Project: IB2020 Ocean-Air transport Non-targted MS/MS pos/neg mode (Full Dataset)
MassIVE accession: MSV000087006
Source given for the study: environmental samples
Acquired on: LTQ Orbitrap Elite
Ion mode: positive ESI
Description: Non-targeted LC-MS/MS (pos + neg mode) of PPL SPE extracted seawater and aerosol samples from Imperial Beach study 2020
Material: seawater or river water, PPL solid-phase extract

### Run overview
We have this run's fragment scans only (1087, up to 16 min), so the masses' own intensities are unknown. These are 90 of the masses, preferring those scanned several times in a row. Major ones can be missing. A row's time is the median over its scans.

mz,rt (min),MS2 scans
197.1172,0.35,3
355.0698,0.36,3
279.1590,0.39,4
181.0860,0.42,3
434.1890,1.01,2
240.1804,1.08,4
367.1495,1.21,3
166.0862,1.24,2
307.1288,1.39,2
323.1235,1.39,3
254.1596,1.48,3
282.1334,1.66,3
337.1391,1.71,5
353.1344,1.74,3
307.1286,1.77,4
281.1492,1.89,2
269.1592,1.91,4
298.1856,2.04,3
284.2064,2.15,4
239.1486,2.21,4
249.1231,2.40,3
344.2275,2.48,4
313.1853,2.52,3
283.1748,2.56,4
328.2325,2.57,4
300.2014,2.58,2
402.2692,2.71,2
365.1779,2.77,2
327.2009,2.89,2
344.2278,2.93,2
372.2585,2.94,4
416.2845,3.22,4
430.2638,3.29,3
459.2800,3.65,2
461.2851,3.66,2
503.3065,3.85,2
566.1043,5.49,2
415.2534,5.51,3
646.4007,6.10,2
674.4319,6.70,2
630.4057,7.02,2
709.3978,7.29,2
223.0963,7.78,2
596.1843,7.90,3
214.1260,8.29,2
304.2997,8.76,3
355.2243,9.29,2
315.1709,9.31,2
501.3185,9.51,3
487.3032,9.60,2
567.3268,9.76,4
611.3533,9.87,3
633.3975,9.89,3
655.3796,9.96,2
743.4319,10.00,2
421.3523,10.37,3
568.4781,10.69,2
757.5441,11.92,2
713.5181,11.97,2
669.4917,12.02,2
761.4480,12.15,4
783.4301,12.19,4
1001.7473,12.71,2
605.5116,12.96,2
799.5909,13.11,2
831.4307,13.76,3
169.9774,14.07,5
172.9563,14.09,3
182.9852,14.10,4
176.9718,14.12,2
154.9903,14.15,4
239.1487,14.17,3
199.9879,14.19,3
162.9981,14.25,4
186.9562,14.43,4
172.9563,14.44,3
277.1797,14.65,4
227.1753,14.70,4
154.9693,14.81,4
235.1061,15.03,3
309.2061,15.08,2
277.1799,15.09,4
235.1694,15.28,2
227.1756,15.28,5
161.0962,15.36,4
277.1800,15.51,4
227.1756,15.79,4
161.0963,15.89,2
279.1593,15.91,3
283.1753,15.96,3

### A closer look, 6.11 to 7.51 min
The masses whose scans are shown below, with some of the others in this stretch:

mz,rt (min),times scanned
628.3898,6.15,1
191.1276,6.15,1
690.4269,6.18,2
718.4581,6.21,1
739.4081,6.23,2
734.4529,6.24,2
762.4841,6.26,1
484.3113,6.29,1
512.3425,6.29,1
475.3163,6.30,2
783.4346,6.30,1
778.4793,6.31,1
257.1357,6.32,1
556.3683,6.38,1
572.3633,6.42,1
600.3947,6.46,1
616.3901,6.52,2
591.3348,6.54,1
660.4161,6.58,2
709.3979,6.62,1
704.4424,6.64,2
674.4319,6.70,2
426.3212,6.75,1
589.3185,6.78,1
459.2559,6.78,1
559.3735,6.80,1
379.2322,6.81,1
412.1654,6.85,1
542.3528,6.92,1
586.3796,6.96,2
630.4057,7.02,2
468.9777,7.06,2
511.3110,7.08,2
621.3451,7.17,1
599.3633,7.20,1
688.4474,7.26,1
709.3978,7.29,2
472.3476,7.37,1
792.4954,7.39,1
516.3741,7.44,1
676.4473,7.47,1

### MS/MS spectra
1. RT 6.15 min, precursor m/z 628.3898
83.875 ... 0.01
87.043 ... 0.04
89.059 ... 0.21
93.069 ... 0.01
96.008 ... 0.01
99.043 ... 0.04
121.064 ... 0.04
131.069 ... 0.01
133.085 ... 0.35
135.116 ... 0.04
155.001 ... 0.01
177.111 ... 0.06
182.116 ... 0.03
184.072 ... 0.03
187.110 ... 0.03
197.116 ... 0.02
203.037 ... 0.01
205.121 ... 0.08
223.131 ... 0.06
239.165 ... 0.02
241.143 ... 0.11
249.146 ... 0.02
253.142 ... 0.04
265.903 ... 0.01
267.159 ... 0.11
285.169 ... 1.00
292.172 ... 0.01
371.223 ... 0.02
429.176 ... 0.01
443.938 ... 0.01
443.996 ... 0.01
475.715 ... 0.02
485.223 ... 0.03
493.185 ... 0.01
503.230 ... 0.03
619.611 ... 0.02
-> Composition C29H58NO13+; not identified further. Another ion of the same compound would help confirm this. Estimated probability 0.92.
Assigned peaks: 89.059 = C4H9O2+; 99.043 = C5H7O2+; 135.116 = C10H15+; 177.111 = C8H17O4+; 205.121 = C13H17O2+; 241.143 = C13H21O4+; 267.159 = C15H23O4+; 285.169 = C15H25O5+

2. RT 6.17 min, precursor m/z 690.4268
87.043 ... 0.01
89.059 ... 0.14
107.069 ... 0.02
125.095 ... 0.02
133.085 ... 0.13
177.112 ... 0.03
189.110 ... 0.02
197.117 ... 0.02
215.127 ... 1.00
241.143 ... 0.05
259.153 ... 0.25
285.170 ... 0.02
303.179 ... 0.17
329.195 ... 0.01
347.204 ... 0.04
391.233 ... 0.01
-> C31H64NO15+; most likely C31H60O15 as [M+NH4]+. No structure assigned. Estimated probability 0.99.
Candidates for C31H60O15 [M+NH4]+, with the chance of each: O=C(O)CCCCCCCC(=O)OCCOCCOCCOCCOCCOCCOCCOCCOCCOCCOCCO (in silico): 20%; other: 80%
Assigned peaks: 89.059 = C4H9O2+; 215.127 = C11H19O4+; 241.143 = C13H21O4+; 259.153 = C13H23O5+; 303.179 = C15H27O6+

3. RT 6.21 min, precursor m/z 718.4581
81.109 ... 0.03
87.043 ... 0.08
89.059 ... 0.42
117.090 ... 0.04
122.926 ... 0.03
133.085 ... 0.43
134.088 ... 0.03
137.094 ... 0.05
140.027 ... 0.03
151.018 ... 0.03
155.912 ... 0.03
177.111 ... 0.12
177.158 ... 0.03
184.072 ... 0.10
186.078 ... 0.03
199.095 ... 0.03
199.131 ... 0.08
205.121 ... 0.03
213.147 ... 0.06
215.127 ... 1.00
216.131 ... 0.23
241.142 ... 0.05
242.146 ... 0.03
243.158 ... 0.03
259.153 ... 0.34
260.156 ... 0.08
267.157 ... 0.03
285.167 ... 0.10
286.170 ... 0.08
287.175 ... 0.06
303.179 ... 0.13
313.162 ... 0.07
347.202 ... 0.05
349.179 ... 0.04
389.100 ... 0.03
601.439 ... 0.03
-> C33H68NO15+; most likely C33H64O15 as [M+NH4]+. No structure assigned. Estimated probability 0.88.
Assigned peaks: 87.043 = C4H7O2+; 89.059 = C4H9O2+; 117.090 = C6H13O2+; 177.111 = C8H17O4+; 199.131 = C11H19O3+; 213.147 = C12H21O3+; 215.127 = C11H19O4+; 241.142 = C13H21O4+; 259.153 = C13H23O5+; 303.179 = C15H27O6+; 313.162 = C16H25O6+; 349.179 = C23H25O3+

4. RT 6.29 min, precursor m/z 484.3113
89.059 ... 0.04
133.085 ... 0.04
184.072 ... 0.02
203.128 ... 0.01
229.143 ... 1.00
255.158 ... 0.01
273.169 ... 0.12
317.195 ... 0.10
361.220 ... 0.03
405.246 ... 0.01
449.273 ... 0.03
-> C22H46NO10+; most likely C22H42O10 as [M+NH4]+. No structure assigned. Estimated probability 0.97.
Candidates for C22H42O10 [M+NH4]+, with the chance of each: O=C(O)CCCCCCCCC(=O)OCCOCCOCCOCCOCCOCCO (in silico): 18%; bis[2-[2-(2-hydroxyethoxy)ethoxy]ethyl] decanedioate, O=C(CCCCCCCCC(=O)OCCOCCOCCO)OCCOCCOCCO: 6%; other: 76%
Assigned peaks: 229.143 = C12H21O4+

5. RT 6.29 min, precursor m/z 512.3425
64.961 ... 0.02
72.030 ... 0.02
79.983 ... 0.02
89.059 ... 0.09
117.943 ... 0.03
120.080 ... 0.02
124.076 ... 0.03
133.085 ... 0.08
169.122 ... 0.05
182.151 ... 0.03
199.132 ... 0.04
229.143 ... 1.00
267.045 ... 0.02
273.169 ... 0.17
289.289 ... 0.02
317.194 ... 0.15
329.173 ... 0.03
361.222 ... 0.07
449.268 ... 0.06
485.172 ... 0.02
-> Ion formula probably C24H50NO10+. Another ion of the same compound would help confirm this. Estimated probability 0.64.
Assigned peaks: 89.059 = C4H9O2+; 169.122 = C10H17O2+; 229.143 = C12H21O4+; 273.169 = C14H25O5+

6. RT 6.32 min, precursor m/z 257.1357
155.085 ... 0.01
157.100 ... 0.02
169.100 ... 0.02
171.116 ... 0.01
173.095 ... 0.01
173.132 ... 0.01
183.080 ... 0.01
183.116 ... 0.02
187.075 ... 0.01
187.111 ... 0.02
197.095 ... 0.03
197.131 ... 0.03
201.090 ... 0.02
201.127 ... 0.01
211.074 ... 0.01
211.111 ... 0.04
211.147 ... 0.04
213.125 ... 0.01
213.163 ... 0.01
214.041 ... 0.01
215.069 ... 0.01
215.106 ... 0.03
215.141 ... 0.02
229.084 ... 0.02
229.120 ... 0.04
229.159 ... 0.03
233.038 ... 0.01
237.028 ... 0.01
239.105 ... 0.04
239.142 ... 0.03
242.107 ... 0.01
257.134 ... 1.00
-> Composition C11H22NaO5+; not identified further. Another ion of the same compound would help confirm this.

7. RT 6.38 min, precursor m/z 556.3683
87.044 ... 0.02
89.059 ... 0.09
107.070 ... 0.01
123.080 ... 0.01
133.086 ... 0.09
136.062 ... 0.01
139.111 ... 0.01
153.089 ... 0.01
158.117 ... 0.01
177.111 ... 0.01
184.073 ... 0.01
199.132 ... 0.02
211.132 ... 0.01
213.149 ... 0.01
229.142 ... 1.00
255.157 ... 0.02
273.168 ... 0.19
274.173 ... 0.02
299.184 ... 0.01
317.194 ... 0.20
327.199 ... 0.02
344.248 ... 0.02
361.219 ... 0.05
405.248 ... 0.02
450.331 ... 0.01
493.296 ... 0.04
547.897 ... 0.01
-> C26H54NO11+; most likely C26H50O11 as [M+NH4]+. No structure assigned. Estimated probability 0.77.
Assigned peaks: 89.059 = C4H9O2+; 229.142 = C12H21O4+; 273.168 = C14H25O5+

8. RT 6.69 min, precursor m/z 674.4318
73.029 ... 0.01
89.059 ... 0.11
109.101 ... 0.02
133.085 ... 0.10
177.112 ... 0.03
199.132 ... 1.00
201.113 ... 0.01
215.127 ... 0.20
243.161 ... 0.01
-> C31H64NO14+; most likely C31H60O14 as [M+NH4]+. No structure assigned. Estimated probability 0.75.
Assigned peaks: 89.059 = C4H9O2+; 199.132 = C11H19O3+; 215.127 = C11H19O4+

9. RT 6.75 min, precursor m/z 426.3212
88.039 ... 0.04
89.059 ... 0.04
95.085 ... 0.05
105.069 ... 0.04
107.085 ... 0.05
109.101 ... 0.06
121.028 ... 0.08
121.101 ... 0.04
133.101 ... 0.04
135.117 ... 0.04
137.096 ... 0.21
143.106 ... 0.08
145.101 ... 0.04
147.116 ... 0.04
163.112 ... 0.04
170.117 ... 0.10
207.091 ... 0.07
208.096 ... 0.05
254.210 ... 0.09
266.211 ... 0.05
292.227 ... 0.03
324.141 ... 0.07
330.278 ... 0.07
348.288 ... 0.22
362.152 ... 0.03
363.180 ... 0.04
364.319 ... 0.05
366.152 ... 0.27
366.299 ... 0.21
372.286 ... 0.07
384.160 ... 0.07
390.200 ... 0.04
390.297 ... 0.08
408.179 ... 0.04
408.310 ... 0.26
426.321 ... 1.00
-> Composition C24H44NO5+; not identified further. Estimated probability 1.00.
Assigned peaks: 88.039 = C3H6NO2+; 95.085 = C7H11+; 105.069 = C8H9+; 107.085 = C8H11+; 109.101 = C8H13+; 121.028 = C7H5O2+; 121.101 = C9H13+; 135.117 = C10H15+; 137.096 = C9H13O+; 143.106 = C8H15O2+; 145.101 = C11H13+; 147.116 = C11H15+; 163.112 = C11H15O+; 170.117 = C9H16NO2+; 208.096 = C11H14NO3+; 254.210 = C15H28NO2+; 266.211 = C16H28NO2+; 292.227 = C18H30NO2+; 330.278 = C22H36NO+; 348.288 = C22H38NO2+; 364.319 = C23H42NO2+; 366.299 = C22H40NO3+; 408.310 = C24H42NO4+; 426.321 = precursor

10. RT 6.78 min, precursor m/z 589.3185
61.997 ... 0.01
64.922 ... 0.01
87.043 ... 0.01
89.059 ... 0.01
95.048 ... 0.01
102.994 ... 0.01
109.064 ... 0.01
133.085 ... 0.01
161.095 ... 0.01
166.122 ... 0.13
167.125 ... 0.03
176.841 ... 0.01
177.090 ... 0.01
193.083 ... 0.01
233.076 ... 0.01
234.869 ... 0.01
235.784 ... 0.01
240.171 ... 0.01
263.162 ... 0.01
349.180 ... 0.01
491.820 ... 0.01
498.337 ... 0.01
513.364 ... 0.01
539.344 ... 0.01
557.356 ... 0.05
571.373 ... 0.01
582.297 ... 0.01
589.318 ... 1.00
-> By mass alone: 166.122 C10H16NO+, 89.059 C4H9O2+, 87.043 C4H7O2+. No confident formula. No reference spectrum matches.

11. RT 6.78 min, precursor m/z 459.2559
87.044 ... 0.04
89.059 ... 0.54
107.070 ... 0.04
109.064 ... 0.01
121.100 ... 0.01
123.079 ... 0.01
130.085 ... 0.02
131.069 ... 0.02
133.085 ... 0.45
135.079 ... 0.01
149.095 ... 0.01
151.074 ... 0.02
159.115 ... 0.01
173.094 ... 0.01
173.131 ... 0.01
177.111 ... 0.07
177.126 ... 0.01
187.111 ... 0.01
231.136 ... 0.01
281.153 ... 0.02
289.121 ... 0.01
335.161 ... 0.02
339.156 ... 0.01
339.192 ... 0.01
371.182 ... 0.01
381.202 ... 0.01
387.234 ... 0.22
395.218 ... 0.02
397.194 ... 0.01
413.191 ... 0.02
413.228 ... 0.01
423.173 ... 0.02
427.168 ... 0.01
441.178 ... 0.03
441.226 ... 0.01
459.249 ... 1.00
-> By mass alone: 107.070 C4H11O3+, 89.059 C4H9O2+, 87.044 C4H7O2+. Often a marker: 89.059 (polyethylene glycol unit); isomers are possible. No confident formula. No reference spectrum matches.

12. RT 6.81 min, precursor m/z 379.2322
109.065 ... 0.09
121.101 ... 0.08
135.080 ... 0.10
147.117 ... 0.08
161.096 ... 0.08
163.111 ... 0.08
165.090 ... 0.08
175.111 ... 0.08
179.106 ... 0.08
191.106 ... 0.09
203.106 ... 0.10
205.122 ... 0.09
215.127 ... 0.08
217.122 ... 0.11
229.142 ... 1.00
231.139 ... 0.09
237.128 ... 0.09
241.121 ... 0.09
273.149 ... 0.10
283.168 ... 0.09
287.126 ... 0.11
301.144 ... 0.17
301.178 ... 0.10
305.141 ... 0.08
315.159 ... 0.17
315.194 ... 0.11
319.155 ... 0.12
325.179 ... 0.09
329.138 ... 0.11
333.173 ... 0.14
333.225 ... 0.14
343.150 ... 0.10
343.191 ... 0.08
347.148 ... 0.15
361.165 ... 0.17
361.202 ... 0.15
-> Composition C18H35O8+; not identified further. This scan alone may not settle the call.

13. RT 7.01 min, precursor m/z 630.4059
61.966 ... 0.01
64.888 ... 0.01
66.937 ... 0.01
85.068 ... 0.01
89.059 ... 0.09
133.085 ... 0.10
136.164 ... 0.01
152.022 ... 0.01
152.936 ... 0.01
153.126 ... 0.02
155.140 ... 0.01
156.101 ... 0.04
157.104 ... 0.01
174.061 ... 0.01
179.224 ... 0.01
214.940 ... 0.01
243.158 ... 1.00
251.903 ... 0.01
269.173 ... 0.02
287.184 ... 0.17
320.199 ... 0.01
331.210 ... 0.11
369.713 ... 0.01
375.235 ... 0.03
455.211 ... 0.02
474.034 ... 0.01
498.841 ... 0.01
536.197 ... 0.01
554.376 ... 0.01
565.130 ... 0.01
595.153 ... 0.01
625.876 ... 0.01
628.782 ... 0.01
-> C29H60NO13+; most likely C29H56O13 as [M+NH4]+. No structure assigned. Estimated probability 0.87.
Candidates for C29H56O13 [M+NH4]+, with the chance of each: O=C(O)CCCCCCCCCC(=O)OCCOCCOCCOCCOCCOCCOCCOCCOCCO (in silico): 9%; O=C(CCCCCCCCCC(=O)OCCOCCOCCOCCOCCO)OCCOCCOCCOCCO (in silico): 3%; other: 88%
Assigned peaks: 89.059 = C4H9O2+; 156.101 = C8H14NO2+; 243.158 = C13H23O4+; 287.184 = C15H27O5+; 331.210 = C17H31O6+

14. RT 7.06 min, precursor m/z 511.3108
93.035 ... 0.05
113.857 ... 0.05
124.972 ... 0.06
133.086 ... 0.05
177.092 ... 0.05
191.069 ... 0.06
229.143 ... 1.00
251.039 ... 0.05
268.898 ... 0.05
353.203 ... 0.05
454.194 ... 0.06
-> Ion formula probably C24H47O11+. Estimated probability 0.66.
Candidates for C24H46O11 [M+H]+, with the chance of each: CCCCCCCCCCCCOC1OC(CO)C(OC2OC(CO)C(O)C(O)C2O)C(O)C1O: 34%; C1COCCOCCOCC(C2CCOCCOCCOCCOCCO2)COCCOCCO1: 3%; other: 63%
Assigned peaks: 229.143 = C12H21O4+; 251.039 = C8H11O9+

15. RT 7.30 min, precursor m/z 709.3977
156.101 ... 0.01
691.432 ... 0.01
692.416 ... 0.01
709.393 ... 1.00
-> Composition C32H62NaO15+; not identified further. Another ion of the same compound would help confirm this.

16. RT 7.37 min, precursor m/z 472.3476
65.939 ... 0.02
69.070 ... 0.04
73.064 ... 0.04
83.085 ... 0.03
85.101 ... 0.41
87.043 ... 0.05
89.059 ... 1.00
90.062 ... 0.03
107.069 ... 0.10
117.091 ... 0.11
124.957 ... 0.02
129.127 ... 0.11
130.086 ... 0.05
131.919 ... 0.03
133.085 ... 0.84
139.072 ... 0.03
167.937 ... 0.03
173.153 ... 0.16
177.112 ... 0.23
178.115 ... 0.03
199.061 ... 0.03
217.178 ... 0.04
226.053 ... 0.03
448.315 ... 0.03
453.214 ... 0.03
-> Tentatively CCCCCCOCCOCCOCCOCCOCCOCCOCCOCCO (C22H46O9, [M+NH4]+). Estimated probability 0.59. Class: Organooxygen compounds.
Candidates for C22H46O9 [M+NH4]+, with the chance of each: CCCCCCOCCOCCOCCOCCOCCOCCOCCOCCO: 59%; CCC(C)CCOCCOCCOCCOCCOCCOCCOCCOCCO: 8%; other: 33%
Assigned peaks: 69.070 = C5H9+; 73.064 = C4H9O+; 85.101 = C6H13+; 87.043 = C4H7O2+; 89.059 = C4H9O2+; 107.069 = C4H11O3+; 117.091 = C6H13O2+; 129.127 = C8H17O+; 173.153 = C10H21O2+; 177.112 = C8H17O4+

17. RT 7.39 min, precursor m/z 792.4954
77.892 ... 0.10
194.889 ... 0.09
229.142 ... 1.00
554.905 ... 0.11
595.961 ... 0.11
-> C36H74NO17+; most likely C36H70O17 as [M+NH4]+. No structure assigned. This scan alone may not settle the call. Estimated probability 0.82.
Candidates for C36H70O17 [M+NH4]+, with the chance of each: COC(=O)CCCCCCCC(=O)OCCOCCOCCOCCOCCOCCOCCOCCOCCOCCOCCOCCOCCO (in silico): 10%; other: 90%
Assigned peaks: 229.142 = C12H21O4+

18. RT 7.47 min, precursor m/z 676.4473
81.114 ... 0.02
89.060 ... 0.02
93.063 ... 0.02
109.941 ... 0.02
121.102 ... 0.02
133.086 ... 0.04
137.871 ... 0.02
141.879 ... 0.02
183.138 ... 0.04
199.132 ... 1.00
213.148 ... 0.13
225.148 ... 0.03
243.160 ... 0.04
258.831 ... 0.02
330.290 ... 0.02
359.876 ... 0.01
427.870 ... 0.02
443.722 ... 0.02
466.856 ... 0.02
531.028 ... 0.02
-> C31H66NO14+; most likely C31H62O14 as [M+NH4]+. No structure assigned. Estimated probability 0.77.
Assigned peaks: 199.132 = C11H19O3+; 213.148 = C12H21O3+

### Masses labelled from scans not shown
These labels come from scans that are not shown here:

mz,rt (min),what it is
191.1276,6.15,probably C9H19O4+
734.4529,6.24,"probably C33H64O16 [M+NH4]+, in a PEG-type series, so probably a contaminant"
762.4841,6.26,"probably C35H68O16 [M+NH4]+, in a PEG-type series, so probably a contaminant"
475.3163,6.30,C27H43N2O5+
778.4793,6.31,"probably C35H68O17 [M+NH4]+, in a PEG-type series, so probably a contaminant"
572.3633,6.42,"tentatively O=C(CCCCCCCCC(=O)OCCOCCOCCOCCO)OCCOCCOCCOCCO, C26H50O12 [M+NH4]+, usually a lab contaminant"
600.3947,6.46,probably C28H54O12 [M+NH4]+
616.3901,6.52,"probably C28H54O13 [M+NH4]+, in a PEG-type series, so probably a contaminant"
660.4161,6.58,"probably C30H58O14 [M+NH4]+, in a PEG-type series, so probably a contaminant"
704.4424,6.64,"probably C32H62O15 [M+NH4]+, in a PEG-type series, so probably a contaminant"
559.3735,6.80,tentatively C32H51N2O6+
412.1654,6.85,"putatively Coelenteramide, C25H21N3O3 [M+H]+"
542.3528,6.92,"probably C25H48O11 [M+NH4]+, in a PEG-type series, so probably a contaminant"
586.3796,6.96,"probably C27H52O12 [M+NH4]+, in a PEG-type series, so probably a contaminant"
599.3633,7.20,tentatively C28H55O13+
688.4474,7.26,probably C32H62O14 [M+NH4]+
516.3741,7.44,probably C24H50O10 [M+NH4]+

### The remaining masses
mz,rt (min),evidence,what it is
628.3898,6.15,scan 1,probably C29H58NO13+
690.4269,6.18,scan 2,"probably C31H60O15 [M+NH4]+, in a PEG-type series, so probably a contaminant"
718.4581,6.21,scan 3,"probably C33H64O15 [M+NH4]+, in a PEG-type series, so probably a contaminant"
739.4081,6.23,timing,"probably [M+Na]+ of the molecule that gives 734.4529 (C33H64O16), in a PEG-type series, so probably a contaminant"
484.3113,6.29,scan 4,"probably C22H42O10 [M+NH4]+, in a PEG-type series, so probably a contaminant"
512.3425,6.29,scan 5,tentatively C24H50NO10+
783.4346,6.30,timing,"probably [M+Na]+ of the molecule that gives 778.4793 (C35H68O17), in a PEG-type series, so probably a contaminant"
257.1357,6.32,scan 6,probably C11H22NaO5+
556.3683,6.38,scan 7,probably C26H50O11 [M+NH4]+
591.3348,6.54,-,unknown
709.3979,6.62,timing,"probably [M+Na]+ of the molecule that gives 704.4424 (C32H62O15), in a PEG-type series, so probably a contaminant"
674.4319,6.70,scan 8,"probably C31H60O14 [M+NH4]+, in a PEG-type series, so probably a contaminant"
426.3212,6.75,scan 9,C24H44NO5+
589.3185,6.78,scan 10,unknown
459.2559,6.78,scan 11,unknown
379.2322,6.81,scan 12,probably C18H35O8+
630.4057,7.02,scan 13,"probably C29H56O13 [M+NH4]+, in a PEG-type series, so probably a contaminant"
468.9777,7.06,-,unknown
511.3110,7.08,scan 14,tentatively C24H47O11+
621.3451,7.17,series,"probably an ethoxylated polymer, one of a series with steps of C2H4O"
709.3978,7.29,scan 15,"probably C32H62NaO15+, in a PEG-type series, so probably a contaminant"
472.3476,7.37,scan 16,"tentatively CCCCCCOCCOCCOCCOCCOCCOCCOCCOCCO, C22H46O9 [M+NH4]+, usually a lab contaminant"
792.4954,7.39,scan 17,probably C36H70O17 [M+NH4]+
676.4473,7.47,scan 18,probably C31H62O14 [M+NH4]+

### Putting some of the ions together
- At 6.24 min, 2 masses probably come from one molecule, C33H64O16, in a PEG-type series, so probably a contaminant: 734.4529 [M+NH4]+ and 739.4081 [M+Na]+.
- At 6.31 min, 2 masses probably come from one molecule, C35H68O17, in a PEG-type series, so probably a contaminant: 778.4793 [M+NH4]+ and 783.4346 [M+Na]+.
- At 6.64 min, 2 masses probably come from one molecule, C32H62O15, in a PEG-type series, so probably a contaminant: 704.4424 [M+NH4]+ and 709.3979 [M+Na]+.